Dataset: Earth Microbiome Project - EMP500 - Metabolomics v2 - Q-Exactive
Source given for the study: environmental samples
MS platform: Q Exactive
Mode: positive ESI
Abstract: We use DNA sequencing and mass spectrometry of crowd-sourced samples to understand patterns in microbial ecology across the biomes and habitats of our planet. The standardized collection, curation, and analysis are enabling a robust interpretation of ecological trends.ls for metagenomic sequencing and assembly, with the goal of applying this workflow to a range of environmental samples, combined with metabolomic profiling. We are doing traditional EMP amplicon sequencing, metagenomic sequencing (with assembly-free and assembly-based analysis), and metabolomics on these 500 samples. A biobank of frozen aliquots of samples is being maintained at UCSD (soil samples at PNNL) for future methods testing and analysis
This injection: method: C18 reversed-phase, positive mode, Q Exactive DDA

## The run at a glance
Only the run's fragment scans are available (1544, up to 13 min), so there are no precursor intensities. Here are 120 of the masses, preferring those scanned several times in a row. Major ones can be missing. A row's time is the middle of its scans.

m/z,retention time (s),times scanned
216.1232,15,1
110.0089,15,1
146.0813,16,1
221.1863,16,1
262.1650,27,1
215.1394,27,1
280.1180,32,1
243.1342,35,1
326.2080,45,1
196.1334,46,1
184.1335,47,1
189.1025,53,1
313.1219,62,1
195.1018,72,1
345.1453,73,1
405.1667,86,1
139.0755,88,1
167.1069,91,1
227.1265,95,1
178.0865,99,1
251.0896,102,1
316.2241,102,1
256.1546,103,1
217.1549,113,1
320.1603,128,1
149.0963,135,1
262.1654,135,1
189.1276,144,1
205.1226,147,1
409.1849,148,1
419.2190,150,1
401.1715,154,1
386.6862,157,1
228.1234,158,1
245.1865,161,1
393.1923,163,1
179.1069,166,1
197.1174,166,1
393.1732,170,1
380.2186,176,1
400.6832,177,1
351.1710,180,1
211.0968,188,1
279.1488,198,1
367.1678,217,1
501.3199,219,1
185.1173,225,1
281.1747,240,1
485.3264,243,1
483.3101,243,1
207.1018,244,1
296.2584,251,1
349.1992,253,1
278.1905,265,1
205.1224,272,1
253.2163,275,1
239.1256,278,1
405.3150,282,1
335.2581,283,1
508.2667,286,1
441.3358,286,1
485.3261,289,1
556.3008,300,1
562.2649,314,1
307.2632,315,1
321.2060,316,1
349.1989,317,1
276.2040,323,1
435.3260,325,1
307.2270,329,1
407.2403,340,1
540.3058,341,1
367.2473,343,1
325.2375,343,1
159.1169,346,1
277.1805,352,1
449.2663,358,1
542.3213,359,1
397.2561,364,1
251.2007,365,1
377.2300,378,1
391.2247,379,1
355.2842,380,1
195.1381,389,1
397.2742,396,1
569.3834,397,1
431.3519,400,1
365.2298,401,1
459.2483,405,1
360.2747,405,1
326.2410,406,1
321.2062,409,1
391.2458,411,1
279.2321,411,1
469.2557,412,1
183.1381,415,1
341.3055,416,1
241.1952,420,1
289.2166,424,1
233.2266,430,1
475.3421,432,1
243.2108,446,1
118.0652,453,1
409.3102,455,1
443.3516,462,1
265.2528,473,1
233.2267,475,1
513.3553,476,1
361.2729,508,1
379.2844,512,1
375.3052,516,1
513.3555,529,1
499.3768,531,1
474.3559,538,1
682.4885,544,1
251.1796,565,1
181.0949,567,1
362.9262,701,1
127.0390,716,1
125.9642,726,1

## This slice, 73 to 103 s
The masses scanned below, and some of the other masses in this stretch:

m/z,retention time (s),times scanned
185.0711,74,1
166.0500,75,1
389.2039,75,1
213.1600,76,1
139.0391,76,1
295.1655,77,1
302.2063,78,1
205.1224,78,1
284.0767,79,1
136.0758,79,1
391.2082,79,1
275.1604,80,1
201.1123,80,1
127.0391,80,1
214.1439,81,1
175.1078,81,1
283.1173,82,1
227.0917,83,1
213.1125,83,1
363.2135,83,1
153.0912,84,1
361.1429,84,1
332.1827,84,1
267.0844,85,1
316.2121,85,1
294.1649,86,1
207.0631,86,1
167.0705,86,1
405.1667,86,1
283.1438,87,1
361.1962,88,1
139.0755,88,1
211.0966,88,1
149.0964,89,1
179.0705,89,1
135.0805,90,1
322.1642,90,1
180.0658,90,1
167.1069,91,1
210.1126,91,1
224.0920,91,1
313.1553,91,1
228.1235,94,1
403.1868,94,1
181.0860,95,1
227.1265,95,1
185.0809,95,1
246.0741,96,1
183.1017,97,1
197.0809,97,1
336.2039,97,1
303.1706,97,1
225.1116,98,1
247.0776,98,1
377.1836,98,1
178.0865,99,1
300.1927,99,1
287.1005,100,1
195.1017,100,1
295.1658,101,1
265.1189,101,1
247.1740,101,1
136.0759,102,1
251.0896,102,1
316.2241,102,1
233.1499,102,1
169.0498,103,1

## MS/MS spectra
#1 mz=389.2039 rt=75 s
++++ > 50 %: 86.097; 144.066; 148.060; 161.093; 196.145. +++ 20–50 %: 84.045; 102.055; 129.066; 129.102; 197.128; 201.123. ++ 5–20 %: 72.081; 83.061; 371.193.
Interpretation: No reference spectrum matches. Ranked ion formulas (unconfirmed): C16H29N4O7+, score 0.62. Top candidate: [M+H]+ of C16H28N4O7. Assuming C16H29N4O7+: peaks explained: 371.193 C16H27N4O6+, 201.123 C9H17N2O3+, 197.128 C10H17N2O2+, 196.145 C10H18N3O+, 161.093 C6H13N2O3+, 148.060 C5H10NO4+, 144.066 C6H10NO3+, 129.102 C6H13N2O+, 129.066 C5H9N2O2+, 102.055 C4H8NO2+, 86.097 C5H12N+, 84.045 C4H6NO+, 83.061 C4H7N2+, 72.081 C4H10N+. Precursor loses H2O to 371.193.

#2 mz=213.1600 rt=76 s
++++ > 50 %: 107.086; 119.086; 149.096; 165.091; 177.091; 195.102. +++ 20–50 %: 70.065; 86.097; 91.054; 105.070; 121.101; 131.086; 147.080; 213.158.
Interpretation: Ion formula probably C11H21N2O2+.
Fragment ions:
  70.065 = C4H8N+ (loss of C7H13NO2)
  86.097 = C5H12N+ (loss of C6H9NO2)
  91.054 = C7H7+
  105.070 = C8H9+
  107.086 = C8H11+ (loss of C3H10N2O2)
  119.086 = C9H11+
  131.086 = C10H11+
  149.096 = C10H13O+
  213.158 = C11H21N2O2+ (precursor)

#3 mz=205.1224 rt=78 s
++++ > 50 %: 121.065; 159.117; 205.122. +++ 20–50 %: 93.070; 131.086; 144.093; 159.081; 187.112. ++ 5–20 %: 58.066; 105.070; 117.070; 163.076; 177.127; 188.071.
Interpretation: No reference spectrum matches. No confident formula. Precursor loses H2O to 187.112, C3H6 to 163.076, CH2O2 to 159.117, C2H6O to 159.081. By mass alone: 159.117 C12H15+, 131.086 C10H11+, 121.065 C8H9O+, 117.070 C9H9+, 105.070 C8H9+, 93.070 C7H9+, 58.066 C3H8N+.

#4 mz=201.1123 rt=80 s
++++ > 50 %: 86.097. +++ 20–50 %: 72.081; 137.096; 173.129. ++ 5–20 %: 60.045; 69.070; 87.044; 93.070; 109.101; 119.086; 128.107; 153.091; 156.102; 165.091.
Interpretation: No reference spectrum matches. No confident formula. Precursor loses 2 H2O to 165.091, CH2O2 + H2O to 137.096, C5H8O4 to 69.070. By mass alone: 156.102 C8H14NO2+, 137.096 C9H13O+, 128.107 C7H14NO+, 109.101 C8H13+, 93.070 C7H9+, 87.044 C4H7O2+, 72.081 C4H10N+, 69.070 C5H9+.

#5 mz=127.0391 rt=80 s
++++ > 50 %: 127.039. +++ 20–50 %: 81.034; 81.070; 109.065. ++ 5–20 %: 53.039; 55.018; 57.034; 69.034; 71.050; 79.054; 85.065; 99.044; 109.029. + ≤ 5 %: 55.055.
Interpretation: Composition C6H7O3+; not identified further.
Fragment ions:
  53.039 = C4H5+ (loss of C2H2O3)
  55.018 = C3H3O+ (loss of C3H4O2)
  55.055 = C4H7+ (loss of C2O3)
  57.034 = C3H5O+ (loss of C3H2O2)
  69.034 = C4H5O+ (loss of C2H2O2)
  71.050 = C4H7O+ (loss of C2O2)
  81.034 = C5H5O+ (loss of CH2O2)
  99.044 = C5H7O2+ (loss of CO)
  109.029 = C6H5O2+ (loss of H2O)
  127.039 = C6H7O3+ (precursor)

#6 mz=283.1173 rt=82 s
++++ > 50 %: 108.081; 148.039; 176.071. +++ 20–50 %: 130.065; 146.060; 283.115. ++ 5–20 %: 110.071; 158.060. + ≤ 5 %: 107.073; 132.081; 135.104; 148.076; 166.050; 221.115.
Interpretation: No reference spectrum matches. No confident formula. By mass alone: 130.065 C9H8N+, 110.071 C5H8N3+, 108.081 C7H10N+. Commonly read as 130.065 (indole methylene), though other structures fit.

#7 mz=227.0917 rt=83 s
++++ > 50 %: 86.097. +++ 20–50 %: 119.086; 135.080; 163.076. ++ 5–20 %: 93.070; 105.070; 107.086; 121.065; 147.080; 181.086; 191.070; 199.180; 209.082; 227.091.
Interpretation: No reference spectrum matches. No confident formula. Precursor loses H2O to 209.082, CH2O2 to 181.086, CH2O2 + H2O to 163.076. By mass alone: 135.080 C9H11O+, 121.065 C8H9O+, 119.086 C9H11+, 107.086 C8H11+, 105.070 C8H9+, 93.070 C7H9+.

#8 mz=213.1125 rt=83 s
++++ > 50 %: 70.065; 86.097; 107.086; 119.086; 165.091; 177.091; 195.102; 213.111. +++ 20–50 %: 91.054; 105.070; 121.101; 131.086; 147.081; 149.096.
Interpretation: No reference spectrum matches. No confident formula. Precursor loses H2O to 195.102, 2 H2O to 177.091, CH2O2 + H2O to 149.096. By mass alone: 165.091 C10H13O2+, 149.096 C10H13O+, 119.086 C9H11+, 107.086 C8H11+, 105.070 C8H9+, 91.054 C7H7+, 70.065 C4H8N+. Commonly read as 91.054 (benzyl or tropylium), 70.065 (proline immonium), though other structures fit.

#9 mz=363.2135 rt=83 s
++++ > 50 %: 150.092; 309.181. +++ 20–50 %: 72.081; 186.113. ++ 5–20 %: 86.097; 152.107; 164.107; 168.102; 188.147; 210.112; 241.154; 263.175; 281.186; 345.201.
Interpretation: Likely formula C16H30N2O7 ([M+H]+, ion C16H31N2O7+).
Fragment ions:
  72.081 = C4H10N+
  86.097 = C5H12N+
  150.092 = C9H12NO+
  152.107 = C9H14NO+
  164.107 = C10H14NO+
  168.102 = C9H14NO2+ (loss of C7H17NO5)
  186.113 = C9H16NO3+ (loss of C7H15NO4)
  241.154 = C12H21N2O3+ (loss of C4H10O4)
  263.175 = C15H23N2O2+
  281.186 = C15H25N2O3+
  309.181 = C16H25N2O4+ (loss of 3 H2O)

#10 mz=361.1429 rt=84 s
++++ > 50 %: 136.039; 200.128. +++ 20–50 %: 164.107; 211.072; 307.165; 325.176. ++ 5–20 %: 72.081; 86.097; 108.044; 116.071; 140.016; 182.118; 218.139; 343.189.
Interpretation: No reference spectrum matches. No confident formula. By mass alone: 164.107 C10H14NO+, 116.071 C5H10NO2+, 108.044 C6H6NO+, 86.097 C5H12N+, 72.081 C4H10N+.

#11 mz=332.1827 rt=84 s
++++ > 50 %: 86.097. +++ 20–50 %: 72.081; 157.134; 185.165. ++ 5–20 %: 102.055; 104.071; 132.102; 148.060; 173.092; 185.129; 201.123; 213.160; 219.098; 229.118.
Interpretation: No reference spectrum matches. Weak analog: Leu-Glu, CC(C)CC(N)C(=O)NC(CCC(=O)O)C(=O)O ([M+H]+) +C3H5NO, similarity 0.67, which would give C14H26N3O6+. No confident formula. By mass alone: 173.092 C7H13N2O3+, 157.134 C8H17N2O+, 148.060 C5H10NO4+, 132.102 C6H14NO2+, 104.071 C4H10NO2+, 102.055 C4H8NO2+, 86.097 C5H12N+, 72.081 C4H10N+. Commonly read as 86.097 (leucine or isoleucine immonium), though other structures fit.

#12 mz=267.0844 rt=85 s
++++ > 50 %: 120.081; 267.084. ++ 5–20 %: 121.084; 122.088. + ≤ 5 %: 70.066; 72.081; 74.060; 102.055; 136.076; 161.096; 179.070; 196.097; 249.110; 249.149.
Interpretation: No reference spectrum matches. No confident formula. By mass alone: 120.081 C8H10N+. Commonly read as 120.081 (phenylalanine immonium), though other structures fit.

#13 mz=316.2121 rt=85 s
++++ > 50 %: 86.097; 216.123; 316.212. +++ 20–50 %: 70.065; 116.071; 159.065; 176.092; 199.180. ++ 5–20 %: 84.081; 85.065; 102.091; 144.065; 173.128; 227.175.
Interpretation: [M+H]+ of C16H29NO5; best candidate, uncertain: COC(=O)CCC(=O)OCCN1C(C)(C)CC(O)CC1(C)C.
Possible structures for C16H29NO5 [M+H]+ (probability):
  COC(=O)CCC(=O)OCCN1C(C)(C)CC(O)CC1(C)C (0.56)
  C=C(CC(=O)OC)OOCCN1C(C)(C)CC(O)CC1(C)C (0.04)
  something else (0.40)
Fragment ions:
  70.065 = C4H8N+
  84.081 = C5H10N+
  85.065 = C5H9O+
  86.097 = C5H12N+
  102.091 = C5H12NO+
  116.071 = C5H10NO2+
  144.065 = C6H10NO3+ (loss of C10H20O2)
  159.065 = C7H11O4+ (loss of C9H19NO)
  176.092 = C7H14NO4+ (loss of C9H16O)
  216.123 = C10H18NO4+ (loss of C6H12O)
  316.212 = C16H30NO5+ (precursor)

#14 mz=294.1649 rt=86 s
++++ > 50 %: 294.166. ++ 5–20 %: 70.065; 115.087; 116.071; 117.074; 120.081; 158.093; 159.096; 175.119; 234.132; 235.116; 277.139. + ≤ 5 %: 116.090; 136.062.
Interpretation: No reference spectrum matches. No confident formula. Precursor loses NH3 to 277.139. By mass alone: 158.093 C6H12N3O2+, 120.081 C8H10N+, 116.071 C5H10NO2+, 115.087 C5H11N2O+, 70.065 C4H8N+. Commonly read as 120.081 (phenylalanine immonium), 70.065 (proline immonium), though other structures fit.

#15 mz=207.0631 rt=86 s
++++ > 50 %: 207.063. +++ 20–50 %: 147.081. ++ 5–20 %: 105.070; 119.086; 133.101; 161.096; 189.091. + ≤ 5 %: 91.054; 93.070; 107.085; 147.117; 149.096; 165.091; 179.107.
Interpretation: Composition C9H12NaO4+; not identified further. This ion alone may not settle the call.

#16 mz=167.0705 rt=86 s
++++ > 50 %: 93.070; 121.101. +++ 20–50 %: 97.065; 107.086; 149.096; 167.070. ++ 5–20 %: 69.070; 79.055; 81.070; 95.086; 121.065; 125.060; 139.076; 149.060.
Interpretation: Likely formula C9H10O3 ([M+H]+, ion C9H11O3+).
Fragment ions:
  69.070 = C5H9+ (loss of C4H2O3)
  79.055 = C6H7+ (loss of C3H4O3)
  81.070 = C6H9+ (loss of C3H2O3)
  93.070 = C7H9+ (loss of C2H2O3)
  95.086 = C7H11+ (loss of C2O3)
  97.065 = C6H9O+ (loss of C3H2O2)
  121.065 = C8H9O+ (loss of CH2O2)
  125.060 = C7H9O2+ (loss of C2H2O)
  139.076 = C8H11O2+ (loss of CO)
  149.060 = C9H9O2+ (loss of H2O)
  167.070 = C9H11O3+ (precursor)

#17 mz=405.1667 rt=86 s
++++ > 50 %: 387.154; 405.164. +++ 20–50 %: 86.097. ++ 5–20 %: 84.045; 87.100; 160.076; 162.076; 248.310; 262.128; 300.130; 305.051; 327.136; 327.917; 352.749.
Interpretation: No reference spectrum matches. Ranked ion formulas (unconfirmed): C20H25N2O7+, score 0.41. By mass alone: 162.076 C6H12NO4+, 86.097 C5H12N+, 84.045 C4H6NO+. Commonly read as 86.097 (leucine or isoleucine immonium), though other structures fit.

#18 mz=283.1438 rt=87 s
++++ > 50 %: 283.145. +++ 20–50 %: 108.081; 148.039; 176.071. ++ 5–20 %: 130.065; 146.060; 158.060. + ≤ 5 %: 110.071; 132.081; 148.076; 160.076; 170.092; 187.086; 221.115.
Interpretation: Likely formula C17H18N2O2 ([M+H]+, ion C17H19N2O2+).
Fragment ions:
  108.081 = C7H10N+ (loss of C10H9NO2)
  130.065 = C9H8N+ (loss of C8H11NO2)
  132.081 = C9H10N+ (loss of C8H9NO2)
  146.060 = C9H8NO+ (loss of C8H11NO)
  148.039 = C8H6NO2+ (loss of C9H13N)
  148.076 = C9H10NO+ (loss of C8H9NO)
  158.060 = C10H8NO+ (loss of C7H11NO)
  160.076 = C10H10NO+ (loss of C7H9NO)
  176.071 = C10H10NO2+ (loss of C7H9N)
  187.086 = C11H11N2O+ (loss of C6H8O)
  283.145 = C17H19N2O2+ (precursor)

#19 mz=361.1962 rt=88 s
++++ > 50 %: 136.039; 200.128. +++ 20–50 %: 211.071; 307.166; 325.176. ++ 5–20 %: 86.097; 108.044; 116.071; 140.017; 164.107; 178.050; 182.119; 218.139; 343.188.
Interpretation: Likely formula C16H28N2O7 ([M+H]+, ion C16H29N2O7+). Class: Carboxylic acids and derivatives.
Fragment ions:
  86.097 = C5H12N+
  108.044 = C6H6NO+
  116.071 = C5H10NO2+
  136.039 = C7H6NO2+
  164.107 = C10H14NO+ (loss of C6H15NO6)
  178.050 = C9H8NO3+
  200.128 = C10H18NO3+ (loss of C6H11NO4)
  218.139 = C10H20NO4+ (loss of C6H9NO3)
  307.166 = C16H23N2O4+ (loss of 3 H2O)
  325.176 = C16H25N2O5+ (loss of 2 H2O)

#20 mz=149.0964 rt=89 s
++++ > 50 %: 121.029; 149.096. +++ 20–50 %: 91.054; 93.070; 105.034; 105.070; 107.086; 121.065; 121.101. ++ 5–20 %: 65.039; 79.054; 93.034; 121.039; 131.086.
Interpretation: Composition C10H13O+; not identified further.
Fragment ions:
  65.039 = C5H5+ (loss of C5H8O)
  79.054 = C6H7+ (loss of C4H6O)
  91.054 = C7H7+ (loss of C3H6O)
  93.034 = C6H5O+ (loss of C4H8)
  93.070 = C7H9+ (loss of C3H4O)
  105.034 = C7H5O+ (loss of C3H8)
  105.070 = C8H9+ (loss of C2H4O)
  107.086 = C8H11+ (loss of C2H2O)
  121.065 = C8H9O+ (loss of C2H4)
  131.086 = C10H11+ (loss of H2O)
  149.096 = C10H13O+ (precursor)

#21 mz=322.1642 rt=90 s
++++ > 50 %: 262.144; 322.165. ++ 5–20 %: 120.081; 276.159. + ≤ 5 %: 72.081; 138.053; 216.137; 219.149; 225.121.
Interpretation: Ion formula probably C17H24NO5+.
Fragment ions:
  72.081 = C4H10N+
  120.081 = C8H10N+
  262.144 = C15H20NO3+ (loss of C2H4O2)
  276.159 = C16H22NO3+ (loss of CH2O2)
  322.165 = C17H24NO5+ (precursor)

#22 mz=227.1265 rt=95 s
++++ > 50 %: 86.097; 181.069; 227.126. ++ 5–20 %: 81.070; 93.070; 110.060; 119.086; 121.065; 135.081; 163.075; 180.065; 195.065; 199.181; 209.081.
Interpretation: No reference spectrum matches. No confident formula. By mass alone: 135.081 C9H11O+, 121.065 C8H9O+, 119.086 C9H11+, 93.070 C7H9+, 86.097 C5H12N+, 81.070 C6H9+. Commonly read as 86.097 (leucine or isoleucine immonium), though other structures fit.

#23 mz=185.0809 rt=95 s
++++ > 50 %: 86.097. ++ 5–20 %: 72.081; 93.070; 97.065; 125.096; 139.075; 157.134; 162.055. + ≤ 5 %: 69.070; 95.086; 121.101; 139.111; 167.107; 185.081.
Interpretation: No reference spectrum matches. No confident formula. By mass alone: 125.096 C8H13O+, 97.065 C6H9O+, 93.070 C7H9+.

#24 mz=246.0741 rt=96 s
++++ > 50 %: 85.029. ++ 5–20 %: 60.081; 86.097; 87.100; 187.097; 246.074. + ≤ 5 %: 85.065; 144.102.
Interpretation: Likely formula C11H13NO4 ([M+Na]+, ion C11H13NNaO4+). Class: Carboxylic acids and derivatives. This ion alone may not settle the call.
Fragment ions:
  60.081 = C3H10N+ (loss of C8H3NaO4)
  85.029 = C4H5O2+ (loss of C7H8NNaO2)
  246.074 = C11H13NNaO4+ (precursor)

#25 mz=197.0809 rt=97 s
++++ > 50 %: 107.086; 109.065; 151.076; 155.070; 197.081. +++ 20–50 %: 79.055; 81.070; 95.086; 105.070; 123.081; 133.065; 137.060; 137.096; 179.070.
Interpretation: Likely formula C10H12O4 ([M+H]+, ion C10H13O4+).
Possible structures for C10H12O4 [M+H]+ (probability):
  Cantharidin, CC12C(=O)OC(=O)C1(C)C1CCC2O1 (0.14)
  6-methyl-3,9-dioxatricyclo[5.3.1.04,11]undecane-2,10-dione, CC1CC2OC(=O)C3C(=O)OCC1C23 (0.03)
  something else (0.83)
Fragment ions:
  79.055 = C6H7+ (loss of C4H6O4)
  81.070 = C6H9+ (loss of C4H4O4)
  95.086 = C7H11+ (loss of C3H2O4)
  105.070 = C8H9+ (loss of C2H4O4)
  107.086 = C8H11+ (loss of C2H2O4)
  109.065 = C7H9O+ (loss of C3H4O3)
  123.081 = C8H11O+ (loss of C2H2O3)
  133.065 = C9H9O+ (loss of CH2O2 + H2O)
  137.060 = C8H9O2+ (loss of C2H4O2)
  151.076 = C9H11O2+ (loss of CH2O2)
  155.070 = C8H11O3+ (loss of C2H2O)
  179.070 = C10H11O3+ (loss of H2O)
  197.081 = C10H13O4+ (precursor)

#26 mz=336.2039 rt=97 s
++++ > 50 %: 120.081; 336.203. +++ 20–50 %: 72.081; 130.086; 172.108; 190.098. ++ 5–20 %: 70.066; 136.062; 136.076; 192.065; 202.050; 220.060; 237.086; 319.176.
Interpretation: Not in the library, but it fragments like 2-(2-amino-3-phenylpropanamido)-5-carbamimidamidopentanoic acid (NC(N)=NCCCC(NC(=O)C(N)Cc1ccccc1)C(=O)O) offset by +14.0157 = +CH2. So [M+H]+ of C16H25N5O3. The link is tentative.
Fragment ions:
  70.066 = C4H8N+
  72.081 = C4H10N+
  120.081 = C8H10N+
  130.086 = C6H12NO2+
  172.108 = C7H14N3O2+ (loss of C9H12N2O)
  190.098 = C10H12N3O+ (loss of C6H14N2O2)
  319.176 = C16H23N4O3+ (loss of NH3)
  336.203 = C16H26N5O3+ (precursor)

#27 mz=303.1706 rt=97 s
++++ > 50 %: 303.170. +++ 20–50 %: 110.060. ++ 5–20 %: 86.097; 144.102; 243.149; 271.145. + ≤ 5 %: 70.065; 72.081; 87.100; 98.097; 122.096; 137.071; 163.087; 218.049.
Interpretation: Ion formula probably C17H23N2O3+.
Fragment ions:
  70.065 = C4H8N+
  72.081 = C4H10N+
  86.097 = C5H12N+
  98.097 = C6H12N+
  110.060 = C6H8NO+ (loss of C11H15NO2)
  122.096 = C8H12N+ (loss of C9H11NO3)
  137.071 = C7H9N2O+ (loss of C10H14O2)
  144.102 = C7H14NO2+ (loss of C10H9NO)
  163.087 = C9H11N2O+ (loss of C8H12O2)
  243.149 = C15H19N2O+ (loss of C2H4O2)
  271.145 = C16H19N2O2+ (loss of CH4O)
  303.170 = C17H23N2O3+ (precursor)

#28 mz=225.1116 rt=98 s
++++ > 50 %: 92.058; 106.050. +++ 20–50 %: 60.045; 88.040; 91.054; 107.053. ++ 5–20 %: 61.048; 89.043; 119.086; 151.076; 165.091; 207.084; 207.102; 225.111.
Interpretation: Ion formula probably C12H17O4+. The call may need more than this one scan. Much of the strong signal is not assigned to this ion.

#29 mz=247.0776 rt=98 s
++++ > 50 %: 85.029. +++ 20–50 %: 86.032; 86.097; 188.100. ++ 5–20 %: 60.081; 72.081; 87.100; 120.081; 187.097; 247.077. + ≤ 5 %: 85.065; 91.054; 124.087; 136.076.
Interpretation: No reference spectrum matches. No confident formula. By mass alone: 85.029 C4H5O2+. Commonly read as 85.029 (the acylcarnitine marker), though other structures fit.

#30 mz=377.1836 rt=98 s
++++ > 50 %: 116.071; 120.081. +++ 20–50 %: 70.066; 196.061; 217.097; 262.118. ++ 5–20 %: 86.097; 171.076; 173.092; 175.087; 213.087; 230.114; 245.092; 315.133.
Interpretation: Likely Phe-Asn-Pro, NC(=O)CC(NC(=O)C(N)Cc1ccccc1)C(=O)N1CCCC1C(=O)O or a close isomer (C18H24N4O5, [M+H]+). Class: Carboxylic acids and derivatives.
Fragment ions:
  70.066 = C4H8N+
  86.097 = C5H12N+
  116.071 = C5H10NO2+
  120.081 = C8H10N+
  171.076 = C7H11N2O3+
  173.092 = C7H13N2O3+
  175.087 = C10H11N2O+
  196.061 = C9H10NO4+ (loss of C9H15N3O)
  213.087 = C9H13N2O4+ (loss of C9H12N2O)
  217.097 = C12H13N2O2+ (loss of C6H12N2O3)
  230.114 = C9H16N3O4+ (loss of C9H9NO)
  245.092 = C13H13N2O3+ (loss of C5H12N2O2)
  262.118 = C13H16N3O3+ (loss of C5H9NO2)
  315.133 = C17H19N2O4+ (loss of CH6N2O)

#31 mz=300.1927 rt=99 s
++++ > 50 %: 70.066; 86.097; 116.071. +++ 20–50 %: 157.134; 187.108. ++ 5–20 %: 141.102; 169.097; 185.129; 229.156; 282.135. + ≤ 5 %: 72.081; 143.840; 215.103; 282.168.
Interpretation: Likely formula C14H25N3O4 ([M+H]+, ion C14H26N3O4+). Class: Carboxylic acids and derivatives.
Possible structures for C14H25N3O4 [M+H]+ (probability):
  Ala-Ile-Pro, CCC(C)C(NC(=O)C(C)N)C(=O)N1CCCC1C(=O)O (0.17)
  Ile-Ala-Pro, CCC(C)C(N)C(=O)NC(C)C(=O)N1CCCC1C(=O)O (0.07)
  Leu-Ala-Pro, CC(C)CC(N)C(=O)NC(C)C(=O)N1CCCC1C(=O)O (0.06)
  something else (0.70)
Fragment ions:
  70.066 = C4H8N+
  72.081 = C4H10N+
  86.097 = C5H12N+
  116.071 = C5H10NO2+ (loss of C9H16N2O2)
  141.102 = C7H13N2O+ (loss of C7H13NO3)
  157.134 = C8H17N2O+ (loss of C6H9NO3)
  169.097 = C8H13N2O2+ (loss of C6H13NO2)
  185.129 = C9H17N2O2+ (loss of C5H9NO2)
  187.108 = C8H15N2O3+ (loss of C6H11NO)
  215.103 = C9H15N2O4+ (loss of C5H11N)
  229.156 = C11H21N2O3+ (loss of C3H5NO)

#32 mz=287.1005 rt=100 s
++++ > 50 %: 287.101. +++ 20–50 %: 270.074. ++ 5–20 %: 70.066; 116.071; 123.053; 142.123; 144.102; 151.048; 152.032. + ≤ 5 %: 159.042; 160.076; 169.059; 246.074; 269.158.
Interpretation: [M+Na]+ of C13H16N2O4, probably Phenylacetylglutamine, NC(=O)CCC(NC(=O)Cc1ccccc1)C(=O)O. Class: Carboxylic acids and derivatives.
Possible structures for C13H16N2O4 [M+Na]+ (probability):
  Phenylacetylglutamine, NC(=O)CCC(NC(=O)Cc1ccccc1)C(=O)O (0.89)
  something else (0.11)
Fragment ions:
  70.066 = C4H8N+
  116.071 = C5H10NO2+ (loss of C8H6NNaO2)
  123.053 = C4H8N2NaO+ (loss of C9H8O3)
  144.102 = C7H14NO2+ (loss of C6H2NNaO2)
  151.048 = C5H8N2NaO2+ (loss of C8H8O2)
  152.032 = C5H7NNaO3+ (loss of C8H9NO)
  159.042 = C8H8NaO2+ (loss of C5H8N2O2)
  160.076 = C10H10NO+ (loss of C3H6NNaO3)
  169.059 = C5H10N2NaO3+ (loss of C8H6O)
  246.074 = C11H13NNaO4+ (loss of C2H3N)
  270.074 = C13H13NNaO4+ (loss of NH3)
  287.101 = C13H16N2NaO4+ (precursor)

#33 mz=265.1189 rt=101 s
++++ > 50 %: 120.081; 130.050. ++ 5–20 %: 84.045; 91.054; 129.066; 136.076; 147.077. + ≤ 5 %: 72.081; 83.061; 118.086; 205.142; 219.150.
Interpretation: Comes out with scan 32, and the two masses fit one molecule, C13H16N2O4, as [M+Na]+ there and [M+H]+ here. [M+H]+ of C13H16N2O4, probably Phenylacetylglutamine, NC(=O)CCC(NC(=O)Cc1ccccc1)C(=O)O. Class: Carboxylic acids and derivatives.
Possible structures for C13H16N2O4 [M+H]+ (probability):
  Phenylacetylglutamine, NC(=O)CCC(NC(=O)Cc1ccccc1)C(=O)O (0.83)
  something else (0.17)
Fragment ions:
  84.045 = C4H6NO+ (loss of C9H11NO3)
  91.054 = C7H7+ benzyl/tropylium
  120.081 = C8H10N+ (loss of C5H7NO4)
  129.066 = C5H9N2O2+ (loss of C8H8O2)
  130.050 = C5H8NO3+ (loss of C8H9NO)
  136.076 = C8H10NO+ (loss of C5H7NO3)
  147.077 = C5H11N2O3+ (loss of C8H6O)

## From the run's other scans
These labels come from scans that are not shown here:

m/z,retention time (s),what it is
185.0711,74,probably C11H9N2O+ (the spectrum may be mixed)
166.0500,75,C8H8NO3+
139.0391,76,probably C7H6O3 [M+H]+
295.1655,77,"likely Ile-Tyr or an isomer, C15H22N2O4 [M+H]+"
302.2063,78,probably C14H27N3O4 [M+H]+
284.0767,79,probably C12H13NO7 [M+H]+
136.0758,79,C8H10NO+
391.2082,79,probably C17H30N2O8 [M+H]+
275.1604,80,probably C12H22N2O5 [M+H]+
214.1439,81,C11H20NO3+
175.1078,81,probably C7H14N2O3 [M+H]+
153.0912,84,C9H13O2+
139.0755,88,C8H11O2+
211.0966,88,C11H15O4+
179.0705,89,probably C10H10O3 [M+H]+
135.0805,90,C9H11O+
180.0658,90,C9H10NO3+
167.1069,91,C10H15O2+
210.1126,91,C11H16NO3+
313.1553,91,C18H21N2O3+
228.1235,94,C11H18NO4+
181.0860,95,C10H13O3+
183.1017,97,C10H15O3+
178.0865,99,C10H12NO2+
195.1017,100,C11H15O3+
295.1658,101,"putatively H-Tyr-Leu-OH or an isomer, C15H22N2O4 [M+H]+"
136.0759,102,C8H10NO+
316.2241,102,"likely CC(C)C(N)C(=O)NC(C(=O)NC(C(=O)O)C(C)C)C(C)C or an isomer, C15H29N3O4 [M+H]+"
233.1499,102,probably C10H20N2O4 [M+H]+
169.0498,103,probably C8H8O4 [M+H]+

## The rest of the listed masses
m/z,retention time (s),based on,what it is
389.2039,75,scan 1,unknown
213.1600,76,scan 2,tentatively C11H21N2O2+
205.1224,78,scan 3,unknown
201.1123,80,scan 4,unknown
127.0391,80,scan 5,C6H7O3+
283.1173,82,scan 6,unknown
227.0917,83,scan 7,unknown
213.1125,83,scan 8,unknown
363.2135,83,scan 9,probably C16H30N2O7 [M+H]+
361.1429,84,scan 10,unknown
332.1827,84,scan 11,unknown
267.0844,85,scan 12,unknown
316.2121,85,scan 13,"tentatively COC(=O)CCC(=O)OCCN1C(C)(C)CC(O)CC1(C)C, C16H29NO5 [M+H]+, usually a lab contaminant"
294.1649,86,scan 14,unknown
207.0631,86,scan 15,probably C9H12NaO4+
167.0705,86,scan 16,probably C9H10O3 [M+H]+
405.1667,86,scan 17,unknown
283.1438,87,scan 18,probably C17H18N2O2 [M+H]+
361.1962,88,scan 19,probably C16H28N2O7 [M+H]+
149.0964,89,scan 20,C10H13O+
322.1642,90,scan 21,tentatively C17H24NO5+
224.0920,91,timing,probably [M+H]+ of the molecule that gives 246.0741 (C11H13NO4)
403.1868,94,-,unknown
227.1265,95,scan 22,unknown
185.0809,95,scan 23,unknown
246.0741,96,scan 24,probably C11H13NO4 [M+Na]+
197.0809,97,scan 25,probably C10H12O4 [M+H]+
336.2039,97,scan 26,probably C16H25N5O3 [M+H]+
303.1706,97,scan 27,tentatively C17H23N2O3+
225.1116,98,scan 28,tentatively C12H17O4+ (the spectrum may be mixed)
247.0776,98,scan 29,unknown
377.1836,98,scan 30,"likely Phe-Asn-Pro or an isomer, C18H24N4O5 [M+H]+"
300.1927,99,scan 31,probably C14H25N3O4 [M+H]+
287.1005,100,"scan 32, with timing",probably [M+Na]+ of the molecule that gives 265.1189 (likely Phenylacetylglutamine)
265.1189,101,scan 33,"likely Phenylacetylglutamine, C13H16N2O4 [M+H]+"
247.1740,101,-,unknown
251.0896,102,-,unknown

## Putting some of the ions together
- At 96 s, 2 masses probably come from one molecule, C11H13NO4: 246.0741 [M+Na]+ and 224.0920 [M+H]+.
- At 101 s, 2 masses probably come from one molecule, likely Phenylacetylglutamine (C13H16N2O4): 265.1189 [M+H]+ and 287.1005 [M+Na]+.